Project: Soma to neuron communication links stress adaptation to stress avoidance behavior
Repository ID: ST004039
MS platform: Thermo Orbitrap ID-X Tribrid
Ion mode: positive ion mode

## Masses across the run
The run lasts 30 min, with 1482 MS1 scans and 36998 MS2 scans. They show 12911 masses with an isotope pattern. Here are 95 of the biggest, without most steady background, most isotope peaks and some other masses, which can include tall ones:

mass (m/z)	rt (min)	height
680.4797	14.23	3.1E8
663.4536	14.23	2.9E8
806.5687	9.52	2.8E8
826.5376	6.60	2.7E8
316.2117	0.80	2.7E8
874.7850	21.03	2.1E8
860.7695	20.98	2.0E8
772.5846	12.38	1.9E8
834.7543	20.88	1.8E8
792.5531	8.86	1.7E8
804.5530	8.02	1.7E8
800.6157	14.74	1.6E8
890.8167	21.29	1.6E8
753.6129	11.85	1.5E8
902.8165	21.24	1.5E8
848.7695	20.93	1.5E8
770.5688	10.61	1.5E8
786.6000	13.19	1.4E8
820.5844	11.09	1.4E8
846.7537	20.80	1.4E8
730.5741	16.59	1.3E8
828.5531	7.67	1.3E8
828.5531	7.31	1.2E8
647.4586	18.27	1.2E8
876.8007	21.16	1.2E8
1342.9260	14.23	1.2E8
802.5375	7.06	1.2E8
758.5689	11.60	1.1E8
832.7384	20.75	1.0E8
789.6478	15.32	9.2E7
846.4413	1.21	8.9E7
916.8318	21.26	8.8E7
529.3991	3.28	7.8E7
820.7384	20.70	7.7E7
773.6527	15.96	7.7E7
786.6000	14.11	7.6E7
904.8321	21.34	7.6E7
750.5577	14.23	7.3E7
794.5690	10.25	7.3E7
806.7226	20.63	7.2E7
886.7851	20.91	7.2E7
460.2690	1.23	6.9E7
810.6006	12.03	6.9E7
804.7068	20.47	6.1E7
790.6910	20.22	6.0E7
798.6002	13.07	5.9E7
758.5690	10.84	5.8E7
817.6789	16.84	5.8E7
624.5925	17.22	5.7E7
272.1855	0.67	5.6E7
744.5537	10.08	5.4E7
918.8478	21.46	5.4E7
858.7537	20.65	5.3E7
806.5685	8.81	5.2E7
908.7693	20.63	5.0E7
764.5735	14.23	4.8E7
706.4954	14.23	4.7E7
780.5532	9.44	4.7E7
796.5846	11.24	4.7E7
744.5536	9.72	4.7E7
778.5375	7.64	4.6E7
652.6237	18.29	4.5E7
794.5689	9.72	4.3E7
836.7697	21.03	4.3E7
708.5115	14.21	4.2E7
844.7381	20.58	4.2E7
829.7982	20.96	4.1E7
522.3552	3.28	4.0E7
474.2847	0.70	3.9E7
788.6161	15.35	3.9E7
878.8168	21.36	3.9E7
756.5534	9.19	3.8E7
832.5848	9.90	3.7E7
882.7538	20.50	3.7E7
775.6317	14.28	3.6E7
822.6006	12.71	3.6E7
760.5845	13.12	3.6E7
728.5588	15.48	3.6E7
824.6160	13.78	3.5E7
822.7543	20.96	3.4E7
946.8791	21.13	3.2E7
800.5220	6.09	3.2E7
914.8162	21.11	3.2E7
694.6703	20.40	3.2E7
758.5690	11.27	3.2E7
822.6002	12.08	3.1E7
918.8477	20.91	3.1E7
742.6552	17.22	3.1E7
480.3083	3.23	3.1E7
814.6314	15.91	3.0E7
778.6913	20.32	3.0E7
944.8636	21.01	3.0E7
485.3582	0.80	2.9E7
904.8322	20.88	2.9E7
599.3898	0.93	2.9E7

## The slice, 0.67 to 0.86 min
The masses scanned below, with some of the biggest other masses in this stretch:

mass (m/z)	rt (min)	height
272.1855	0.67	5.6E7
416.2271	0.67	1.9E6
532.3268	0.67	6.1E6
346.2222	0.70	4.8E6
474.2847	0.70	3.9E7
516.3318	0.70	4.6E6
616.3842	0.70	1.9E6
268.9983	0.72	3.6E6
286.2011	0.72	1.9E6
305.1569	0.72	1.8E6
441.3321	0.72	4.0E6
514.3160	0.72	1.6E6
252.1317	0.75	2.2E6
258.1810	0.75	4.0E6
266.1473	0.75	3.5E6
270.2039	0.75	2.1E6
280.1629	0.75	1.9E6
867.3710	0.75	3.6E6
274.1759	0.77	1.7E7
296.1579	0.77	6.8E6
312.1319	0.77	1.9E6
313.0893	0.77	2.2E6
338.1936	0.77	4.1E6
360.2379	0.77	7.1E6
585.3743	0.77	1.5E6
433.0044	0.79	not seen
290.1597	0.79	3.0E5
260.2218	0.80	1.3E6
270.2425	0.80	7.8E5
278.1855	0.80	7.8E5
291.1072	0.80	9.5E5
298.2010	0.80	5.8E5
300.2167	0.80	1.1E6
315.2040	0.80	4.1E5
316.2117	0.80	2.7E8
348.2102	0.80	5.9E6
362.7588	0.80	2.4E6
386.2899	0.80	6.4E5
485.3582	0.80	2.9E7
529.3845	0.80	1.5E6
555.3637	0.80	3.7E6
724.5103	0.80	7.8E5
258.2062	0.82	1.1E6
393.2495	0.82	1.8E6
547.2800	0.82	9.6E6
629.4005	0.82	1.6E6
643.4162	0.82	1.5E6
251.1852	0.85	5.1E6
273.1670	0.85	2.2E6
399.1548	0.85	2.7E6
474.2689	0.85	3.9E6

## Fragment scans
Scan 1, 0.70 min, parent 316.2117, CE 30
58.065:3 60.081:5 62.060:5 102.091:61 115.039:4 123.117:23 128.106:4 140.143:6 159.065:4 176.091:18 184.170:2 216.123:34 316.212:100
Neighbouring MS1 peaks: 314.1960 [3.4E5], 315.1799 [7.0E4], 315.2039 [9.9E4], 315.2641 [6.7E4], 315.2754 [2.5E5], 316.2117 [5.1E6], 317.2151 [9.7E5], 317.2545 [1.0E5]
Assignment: [M+H]+ of C16H29NO5; best candidate, uncertain: COC(=O)CCC(=O)OCCN1C(C)(C)CC(O)CC1(C)C. Class: Fatty Acyls.
Annotated peaks: m/z 316.212 C16H30NO5+ (precursor); m/z 216.123 C10H18NO4+ (C6H12O lost); m/z 184.170 C11H22NO+ (C5H8O4 lost); m/z 176.091 C7H14NO4+ (C9H16O lost); m/z 159.065 C7H11O4+ (C9H19NO lost); m/z 140.143 C9H18N+ (C7H12O5 lost); m/z 128.106 C7H14NO+ (C9H16O4 lost); m/z 123.117 C9H15+ (C7H15NO5 lost); m/z 115.039 C5H7O3+; m/z 102.091 C5H12NO+; m/z 62.060 C2H8NO+; m/z 60.081 C3H10N+; m/z 58.065 C3H8N+
Ranked candidates for C16H29NO5 [M+H]+: COC(=O)CCC(=O)OCCN1C(C)(C)CC(O)CC1(C)C 60%; C=C(CC(=O)OC)OOCCN1C(C)(C)CC(O)CC1(C)C 7%; COC(=O)CCC(=O)OCCN1C(C)(C)CCC(O)C1(C)C 5%; other 28%

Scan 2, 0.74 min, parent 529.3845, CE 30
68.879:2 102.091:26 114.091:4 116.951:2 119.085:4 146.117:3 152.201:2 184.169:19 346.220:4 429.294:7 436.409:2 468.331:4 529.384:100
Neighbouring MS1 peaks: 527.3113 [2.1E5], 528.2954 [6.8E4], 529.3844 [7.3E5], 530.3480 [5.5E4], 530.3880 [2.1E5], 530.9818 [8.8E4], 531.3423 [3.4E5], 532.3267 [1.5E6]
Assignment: Composition C28H53N2O7+; not identified further.
Annotated peaks: m/z 529.384 C28H53N2O7+ (precursor); m/z 468.331 C26H46NO6+ (C2H7NO lost); m/z 429.294 C22H41N2O6+ (C6H12O lost); m/z 184.169 C11H22NO+; m/z 146.117 C7H16NO2+; m/z 119.085 C9H11+; m/z 114.091 C6H12NO+; m/z 102.091 C5H12NO+

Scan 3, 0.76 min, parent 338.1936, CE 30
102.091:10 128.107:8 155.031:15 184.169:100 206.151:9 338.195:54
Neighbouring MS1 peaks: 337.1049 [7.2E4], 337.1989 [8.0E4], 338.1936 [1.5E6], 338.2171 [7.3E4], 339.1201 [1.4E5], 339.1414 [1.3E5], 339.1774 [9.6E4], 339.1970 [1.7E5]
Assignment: Comes out with scan 1, and the two masses fit one molecule, C16H29NO5, as [M+H]+ there and [M+Na]+ here. [M+Na]+ of C16H29NO5; a weak lead is COC(=O)CCC(=O)OCCN1C(C)(C)CC(O)CC1(C)C or something close to it. Another ion of the same compound would help confirm this.
Annotated peaks: m/z 338.195 C16H29NNaO5+ (precursor); m/z 206.151 C11H21NNaO+ (C5H8O4 lost); m/z 184.169 C11H22NO+ (C5H7NaO4 lost); m/z 155.031 C5H8NaO4+ (C11H21NO lost); m/z 128.107 C7H14NO+; m/z 102.091 C5H12NO+

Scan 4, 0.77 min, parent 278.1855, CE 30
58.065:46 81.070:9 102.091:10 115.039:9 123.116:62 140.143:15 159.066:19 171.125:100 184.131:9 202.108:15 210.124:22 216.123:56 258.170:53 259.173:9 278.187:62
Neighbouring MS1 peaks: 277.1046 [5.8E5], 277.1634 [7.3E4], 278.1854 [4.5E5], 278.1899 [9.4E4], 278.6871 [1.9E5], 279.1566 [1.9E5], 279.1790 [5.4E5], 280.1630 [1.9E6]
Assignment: Low-mass fragments fit 140.143 C9H18N+, 123.116 C9H15+, 102.091 C5H12NO+, 81.070 C6H9+, 58.065 C3H8N+.

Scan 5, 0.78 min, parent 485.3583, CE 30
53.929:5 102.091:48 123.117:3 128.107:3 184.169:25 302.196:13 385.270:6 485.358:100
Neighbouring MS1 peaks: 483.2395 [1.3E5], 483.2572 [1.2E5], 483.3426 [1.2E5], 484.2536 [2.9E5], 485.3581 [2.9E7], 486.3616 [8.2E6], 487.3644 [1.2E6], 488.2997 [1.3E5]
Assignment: Composition C26H49N2O6+; not identified further. Class: Piperidines.
Annotated peaks: m/z 485.358 C26H49N2O6+ (precursor); m/z 385.270 C20H37N2O5+ (C6H12O lost); m/z 302.196 C15H28NO5+ (C11H21NO lost); m/z 184.169 C11H22NO+; m/z 128.107 C7H14NO+; m/z 123.117 C9H15+; m/z 102.091 C5H12NO+

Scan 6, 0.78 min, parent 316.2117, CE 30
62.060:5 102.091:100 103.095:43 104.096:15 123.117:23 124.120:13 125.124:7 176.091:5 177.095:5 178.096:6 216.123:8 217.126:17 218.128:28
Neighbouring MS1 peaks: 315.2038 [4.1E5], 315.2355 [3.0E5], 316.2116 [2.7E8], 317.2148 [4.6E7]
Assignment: Tentative composition C16H30NO5+.
Annotated peaks: m/z 216.123 C10H18NO4+ (C6H12O lost); m/z 176.091 C7H14NO4+ (C9H16O lost); m/z 123.117 C9H15+ (C7H15NO5 lost); m/z 102.091 C5H12NO+; m/z 62.060 C2H8NO+
Ranked candidates for C16H29NO5 [M+H]+: COC(=O)CCC(=O)OCCN1C(C)(C)CC(O)CC1(C)C 38%; other 62%

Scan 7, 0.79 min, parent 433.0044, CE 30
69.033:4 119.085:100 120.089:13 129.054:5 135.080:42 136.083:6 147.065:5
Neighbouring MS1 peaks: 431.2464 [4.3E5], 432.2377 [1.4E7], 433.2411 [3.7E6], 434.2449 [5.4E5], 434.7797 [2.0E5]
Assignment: Candidate ion formulas, none certain: C10H15N2O13P2+ 0.84; C12H15KN2O11P+ 0.13. If right, neutral C10H14N2O13P2, [M+H]+. Assuming C10H15N2O13P2+: assigned product ions: 147.065 C6H11O4+, 135.080 C9H11O+, 129.054 C6H9O3+, 119.085 C9H11+, 69.033 C4H5O+.

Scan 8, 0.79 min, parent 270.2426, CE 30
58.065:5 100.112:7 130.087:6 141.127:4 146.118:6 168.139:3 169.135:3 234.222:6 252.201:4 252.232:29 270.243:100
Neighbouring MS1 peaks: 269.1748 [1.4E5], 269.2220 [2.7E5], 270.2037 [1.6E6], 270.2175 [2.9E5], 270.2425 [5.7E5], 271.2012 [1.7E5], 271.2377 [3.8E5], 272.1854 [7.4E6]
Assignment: Likely formula C16H31NO2 ([M+H]+, ion C16H32NO2+). The spectrum may be mixed.
Annotated peaks: m/z 270.243 C16H32NO2+ (precursor); m/z 252.232 C16H30NO+ (H2O lost); m/z 234.222 C16H28N+ (2 H2O lost); m/z 168.139 C10H18NO+ (C6H14O lost); m/z 146.118 C7H16NO2+ (C9H16 lost); m/z 141.127 C9H17O+ (C7H15NO lost); m/z 130.087 C6H12NO2+ (C10H20 lost); m/z 100.112 C6H14N+ (C10H18O2 lost); m/z 58.065 C3H8N+

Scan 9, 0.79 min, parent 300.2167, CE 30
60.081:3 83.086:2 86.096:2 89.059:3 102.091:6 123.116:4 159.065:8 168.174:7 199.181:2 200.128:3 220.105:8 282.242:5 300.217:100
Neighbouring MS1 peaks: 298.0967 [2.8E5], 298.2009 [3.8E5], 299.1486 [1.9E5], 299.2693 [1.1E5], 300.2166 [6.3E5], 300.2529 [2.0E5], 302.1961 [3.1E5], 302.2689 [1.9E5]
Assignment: Tentative composition C16H30NO4+.
Annotated peaks: m/z 300.217 C16H30NO4+ (precursor); m/z 200.128 C10H18NO3+ (C6H12O lost); m/z 168.174 C11H22N+ (C5H8O4 lost); m/z 159.065 C7H11O4+ (C9H19N lost); m/z 123.116 C9H15+ (C7H15NO4 lost); m/z 102.091 C5H12NO+ (C11H18O3 lost); m/z 86.096 C5H12N+; m/z 83.086 C6H11+; m/z 60.081 C3H10N+

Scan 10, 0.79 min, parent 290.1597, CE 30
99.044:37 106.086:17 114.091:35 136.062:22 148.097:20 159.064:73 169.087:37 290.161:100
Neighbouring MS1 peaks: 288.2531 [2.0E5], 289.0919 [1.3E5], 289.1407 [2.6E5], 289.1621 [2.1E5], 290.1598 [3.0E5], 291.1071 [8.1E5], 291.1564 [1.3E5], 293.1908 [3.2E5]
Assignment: Tentative composition C13H24NO6+.
Annotated peaks: m/z 290.161 C13H24NO6+ (precursor); m/z 169.087 C9H13O3+ (C4H11NO3 lost); m/z 159.064 C7H11O4+ (C6H13NO2 lost); m/z 148.097 C6H14NO3+ (C7H10O3 lost); m/z 114.091 C6H12NO+ (C7H12O5 lost); m/z 106.086 C4H12NO2+ (C9H12O4 lost); m/z 99.044 C5H7O2+ (C8H17NO4 lost)

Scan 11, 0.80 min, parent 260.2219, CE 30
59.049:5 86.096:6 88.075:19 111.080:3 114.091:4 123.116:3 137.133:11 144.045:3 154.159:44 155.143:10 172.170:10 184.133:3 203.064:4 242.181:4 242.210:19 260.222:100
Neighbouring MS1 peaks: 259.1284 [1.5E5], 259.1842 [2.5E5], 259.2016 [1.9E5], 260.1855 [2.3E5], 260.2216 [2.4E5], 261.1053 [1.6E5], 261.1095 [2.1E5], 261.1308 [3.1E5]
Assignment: Likely formula C14H29NO3 ([M+H]+, ion C14H30NO3+). The spectrum may be mixed.
Annotated peaks: m/z 260.222 C14H30NO3+ (precursor); m/z 242.210 C14H28NO2+ (H2O lost); m/z 172.170 C10H22NO+ (C4H8O2 lost); m/z 155.143 C10H19O+ (C4H11NO2 lost); m/z 154.159 C10H20N+ (C4H10O3 lost); m/z 137.133 C10H17+; m/z 123.116 C9H15+; m/z 114.091 C6H12NO+ (C8H18O2 lost); m/z 111.080 C7H11O+; m/z 88.075 C4H10NO+ (C10H20O2 lost); m/z 86.096 C5H12N+ (C9H18O3 lost); m/z 59.049 C3H7O+

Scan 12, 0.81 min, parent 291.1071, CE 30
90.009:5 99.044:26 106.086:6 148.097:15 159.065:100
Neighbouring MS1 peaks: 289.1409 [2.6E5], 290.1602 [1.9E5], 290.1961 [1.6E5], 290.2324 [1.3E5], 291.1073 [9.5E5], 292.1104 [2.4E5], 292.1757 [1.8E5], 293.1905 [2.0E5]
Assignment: Composition C12H19O8+; not identified further. This scan alone may not settle the call.
Annotated peaks: m/z 159.065 C7H11O4+ (C5H8O4 lost); m/z 99.044 C5H7O2+ (C7H12O6 lost)

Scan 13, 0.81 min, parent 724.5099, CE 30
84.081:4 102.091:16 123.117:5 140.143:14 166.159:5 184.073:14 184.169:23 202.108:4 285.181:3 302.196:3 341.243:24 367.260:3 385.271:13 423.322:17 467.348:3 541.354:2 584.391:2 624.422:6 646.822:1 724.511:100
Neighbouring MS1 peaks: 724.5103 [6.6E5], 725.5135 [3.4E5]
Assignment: Low-mass fragments fit 166.159 C11H20N+, 140.143 C9H18N+, 123.117 C9H15+, 102.091 C5H12NO+, 84.081 C5H10N+. Possible markers: 84.081 (lysine or pipecolate immonium).

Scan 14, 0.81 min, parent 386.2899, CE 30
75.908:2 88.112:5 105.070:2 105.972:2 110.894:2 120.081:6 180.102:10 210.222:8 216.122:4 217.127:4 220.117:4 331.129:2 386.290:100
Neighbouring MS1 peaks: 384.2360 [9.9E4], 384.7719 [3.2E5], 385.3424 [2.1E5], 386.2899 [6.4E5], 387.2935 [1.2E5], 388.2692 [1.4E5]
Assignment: Tentative composition C21H40NO5+.
Annotated peaks: m/z 386.290 C21H40NO5+ (precursor); m/z 220.117 C9H18NO5+ (C12H22 lost); m/z 216.122 C10H18NO4+ (C11H22O lost); m/z 210.222 C14H28N+ (C7H12O5 lost); m/z 180.102 C10H14NO2+; m/z 120.081 C8H10N+; m/z 105.070 C8H9+; m/z 88.112 C5H14N+

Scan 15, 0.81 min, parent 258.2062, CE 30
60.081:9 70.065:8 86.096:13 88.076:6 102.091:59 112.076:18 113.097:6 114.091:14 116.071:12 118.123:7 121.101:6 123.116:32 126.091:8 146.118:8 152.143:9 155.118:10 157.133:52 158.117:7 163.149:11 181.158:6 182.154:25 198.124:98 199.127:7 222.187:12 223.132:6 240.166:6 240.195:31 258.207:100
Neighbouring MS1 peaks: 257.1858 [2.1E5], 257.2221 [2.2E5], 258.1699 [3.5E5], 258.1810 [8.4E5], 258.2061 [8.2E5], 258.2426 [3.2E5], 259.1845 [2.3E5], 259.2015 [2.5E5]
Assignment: Composition C14H28NO3+; not identified further. The spectrum may be mixed.
Annotated peaks: m/z 258.207 C14H28NO3+ (precursor); m/z 240.195 C14H26NO2+ (H2O lost); m/z 182.154 C11H20NO+ (C3H8O2 lost); m/z 181.158 C12H21O+ (C2H7NO2 lost); m/z 163.149 C12H19+; m/z 158.117 C8H16NO2+ (C6H12O lost); m/z 152.143 C10H18N+ (C4H10O3 lost); m/z 146.118 C7H16NO2+ (C7H12O lost); m/z 126.091 C7H12NO+ (C7H16O2 lost); m/z 123.116 C9H15+ (C5H13NO3 lost); m/z 121.101 C9H13+; m/z 118.123 C6H16NO+ (C8H12O2 lost); m/z 116.071 C5H10NO2+ (C9H18O lost); m/z 114.091 C6H12NO+ (C8H16O2 lost); m/z 113.097 C7H13O+ (C7H15NO2 lost); m/z 112.076 C6H10NO+ (C8H18O2 lost); m/z 102.091 C5H12NO+ (C9H16O2 lost); m/z 88.076 C4H10NO+ (C10H18O2 lost); m/z 86.096 C5H12N+ (C9H16O3 lost); m/z 70.065 C4H8N+ (C10H20O3 lost); m/z 60.081 C3H10N+ (C11H18O3 lost)

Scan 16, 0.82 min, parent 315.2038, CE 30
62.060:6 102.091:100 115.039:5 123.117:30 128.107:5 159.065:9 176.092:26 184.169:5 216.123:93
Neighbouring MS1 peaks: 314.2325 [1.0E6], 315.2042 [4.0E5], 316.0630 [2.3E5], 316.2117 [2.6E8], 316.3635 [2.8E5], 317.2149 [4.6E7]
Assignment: Tentative composition C14H27N4O4+. Another ion of the same compound would help confirm this.
Annotated peaks: m/z 216.123 C10H18NO4+ (C4H9N3 lost); m/z 184.169 C11H22NO+ (C3H5N3O3 lost); m/z 176.092 C7H14NO4+ (C7H13N3 lost); m/z 159.065 C7H11O4+ (C7H16N4 lost); m/z 128.107 C7H14NO+ (C7H13N3O3 lost); m/z 123.117 C9H15+ (C5H12N4O4 lost); m/z 115.039 C5H7O3+; m/z 102.091 C5H12NO+; m/z 62.060 C2H8NO+

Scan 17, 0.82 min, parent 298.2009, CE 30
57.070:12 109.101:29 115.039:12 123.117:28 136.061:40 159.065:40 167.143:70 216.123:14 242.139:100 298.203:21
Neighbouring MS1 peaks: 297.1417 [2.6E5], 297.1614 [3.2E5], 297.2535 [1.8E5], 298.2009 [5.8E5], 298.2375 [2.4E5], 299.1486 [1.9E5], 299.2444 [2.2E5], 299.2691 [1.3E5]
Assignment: Tentative composition C16H28NO4+. This scan alone may not settle the call.
Annotated peaks: m/z 298.203 C16H28NO4+ (precursor); m/z 242.139 C12H20NO4+ (C4H8 lost); m/z 216.123 C10H18NO4+ (C6H10 lost); m/z 167.143 C11H19O+ (C5H9NO3 lost); m/z 159.065 C7H11O4+ (C9H17N lost); m/z 123.117 C9H15+ (C7H13NO4 lost); m/z 115.039 C5H7O3+ (C11H21NO lost); m/z 109.101 C8H13+ (C8H15NO4 lost); m/z 57.070 C4H9+

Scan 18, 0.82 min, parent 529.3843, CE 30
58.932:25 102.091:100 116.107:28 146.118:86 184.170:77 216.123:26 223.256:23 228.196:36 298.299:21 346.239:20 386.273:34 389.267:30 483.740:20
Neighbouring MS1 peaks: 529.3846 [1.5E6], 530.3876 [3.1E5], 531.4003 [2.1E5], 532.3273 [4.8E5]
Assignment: Composition C28H53N2O7+; not identified further. This scan alone may not settle the call.
Annotated peaks: m/z 228.196 C13H26NO2+; m/z 216.123 C10H18NO4+; m/z 184.170 C11H22NO+; m/z 146.118 C7H16NO2+; m/z 116.107 C6H14NO+; m/z 102.091 C5H12NO+

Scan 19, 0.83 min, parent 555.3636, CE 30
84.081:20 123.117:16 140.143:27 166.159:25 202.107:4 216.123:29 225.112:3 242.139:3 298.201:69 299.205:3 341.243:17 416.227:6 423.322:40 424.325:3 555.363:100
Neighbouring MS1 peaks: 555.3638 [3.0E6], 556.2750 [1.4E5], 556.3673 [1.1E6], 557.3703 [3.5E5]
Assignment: Likely formula C29H50N2O8 ([M+H]+, ion C29H51N2O8+). This scan alone may not settle the call.
Annotated peaks: m/z 555.363 C29H51N2O8+ (precursor); m/z 423.322 C24H43N2O4+ (C5H8O4 lost); m/z 416.227 C20H34NO8+ (C9H17N lost); m/z 341.243 C18H33N2O4+; m/z 298.201 C16H28NO4+; m/z 242.139 C12H20NO4+; m/z 225.112 C12H17O4+; m/z 216.123 C10H18NO4+; m/z 202.107 C9H16NO4+; m/z 166.159 C11H20N+; m/z 140.143 C9H18N+; m/z 123.117 C9H15+; m/z 84.081 C5H10N+

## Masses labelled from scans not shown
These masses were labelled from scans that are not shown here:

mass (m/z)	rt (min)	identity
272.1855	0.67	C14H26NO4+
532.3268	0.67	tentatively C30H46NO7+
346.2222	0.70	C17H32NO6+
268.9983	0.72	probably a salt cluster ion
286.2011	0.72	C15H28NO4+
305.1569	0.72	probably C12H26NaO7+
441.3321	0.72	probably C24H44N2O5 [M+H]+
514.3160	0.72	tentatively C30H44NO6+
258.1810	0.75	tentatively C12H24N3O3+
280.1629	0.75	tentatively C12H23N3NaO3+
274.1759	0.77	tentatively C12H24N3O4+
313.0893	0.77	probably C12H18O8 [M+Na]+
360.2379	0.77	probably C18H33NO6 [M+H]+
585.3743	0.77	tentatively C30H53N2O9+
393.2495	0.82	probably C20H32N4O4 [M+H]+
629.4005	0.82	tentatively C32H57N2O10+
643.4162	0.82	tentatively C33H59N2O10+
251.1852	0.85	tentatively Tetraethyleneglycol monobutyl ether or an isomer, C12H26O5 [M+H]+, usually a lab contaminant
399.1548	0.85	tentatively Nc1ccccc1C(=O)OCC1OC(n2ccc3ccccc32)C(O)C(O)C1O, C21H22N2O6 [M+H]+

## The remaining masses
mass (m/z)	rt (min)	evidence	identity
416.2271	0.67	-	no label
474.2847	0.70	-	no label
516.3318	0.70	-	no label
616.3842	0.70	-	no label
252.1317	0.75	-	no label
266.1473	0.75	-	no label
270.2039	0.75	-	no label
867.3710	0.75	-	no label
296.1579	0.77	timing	probably [M+Na]+ of the molecule that gives 274.1759 (tentatively C12H23N3O4)
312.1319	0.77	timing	probably [M+K]+ of the molecule that gives 274.1759 (tentatively C12H23N3O4)
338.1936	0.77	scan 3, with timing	probably [M+Na]+ of the molecule that gives 316.2117 (tentatively COC(=O)CCC(=O)OCCN1C(C)(C)CC(O)CC1(C)C), usually a lab contaminant
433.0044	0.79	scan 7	no label
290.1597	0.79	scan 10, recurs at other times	tentatively C13H24NO6+ (perhaps background, or a peak's tail)
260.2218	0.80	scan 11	probably C14H29NO3 [M+H]+ (the spectrum may be mixed)
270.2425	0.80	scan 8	probably C16H31NO2 [M+H]+ (the spectrum may be mixed)
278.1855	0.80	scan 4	no label
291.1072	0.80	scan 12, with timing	probably [M+H]+ of the molecule that gives 313.0893 (C12H18O8)
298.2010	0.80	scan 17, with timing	C16H28NO4+, probably an in-source fragment of the molecule that gives 555.3637 (C29H50N2O8)
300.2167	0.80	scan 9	tentatively C16H30NO4+
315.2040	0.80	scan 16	tentatively C14H27N4O4+
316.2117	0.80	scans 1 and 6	tentatively COC(=O)CCC(=O)OCCN1C(C)(C)CC(O)CC1(C)C, C16H29NO5 [M+H]+, usually a lab contaminant
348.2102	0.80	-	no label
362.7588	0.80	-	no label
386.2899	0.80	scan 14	tentatively C21H40NO5+
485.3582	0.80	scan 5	C26H49N2O6+
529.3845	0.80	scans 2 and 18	C28H53N2O7+
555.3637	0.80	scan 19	probably C29H50N2O8 [M+H]+
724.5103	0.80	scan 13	no label
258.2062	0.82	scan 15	C14H28NO3+ (the spectrum may be mixed)
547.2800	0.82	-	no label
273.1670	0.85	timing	probably [M+Na]+ of the molecule that gives 251.1852 (tentatively Tetraethyleneglycol monobutyl ether or an isomer), usually a lab contaminant
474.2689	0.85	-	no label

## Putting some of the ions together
- At 0.77 min, 2 masses probably come from one molecule, C12H18O8: 313.0893 [M+Na]+ and 291.1072 [M+H]+.
- At 0.77 min, 3 masses probably come from one molecule, C12H23N3O4: 274.1759 [M+H]+, 296.1579 [M+Na]+ and 312.1319 [M+K]+.
- At 0.80 min, 2 masses probably come from one molecule, tentatively COC(=O)CCC(=O)OCCN1C(C)(C)CC(O)CC1(C)C (C16H29NO5), usually a lab contaminant: 316.2117 [M+H]+ and 338.1936 [M+Na]+.
- At 0.80 min, 2 masses probably come from one molecule, C29H50N2O8: 555.3637 [M+H]+ and 298.2010 fragment.
- At 0.85 min, 2 masses probably come from one molecule, tentatively Tetraethyleneglycol monobutyl ether or an isomer (C12H26O5), usually a lab contaminant: 251.1852 [M+H]+ and 273.1670 [M+Na]+.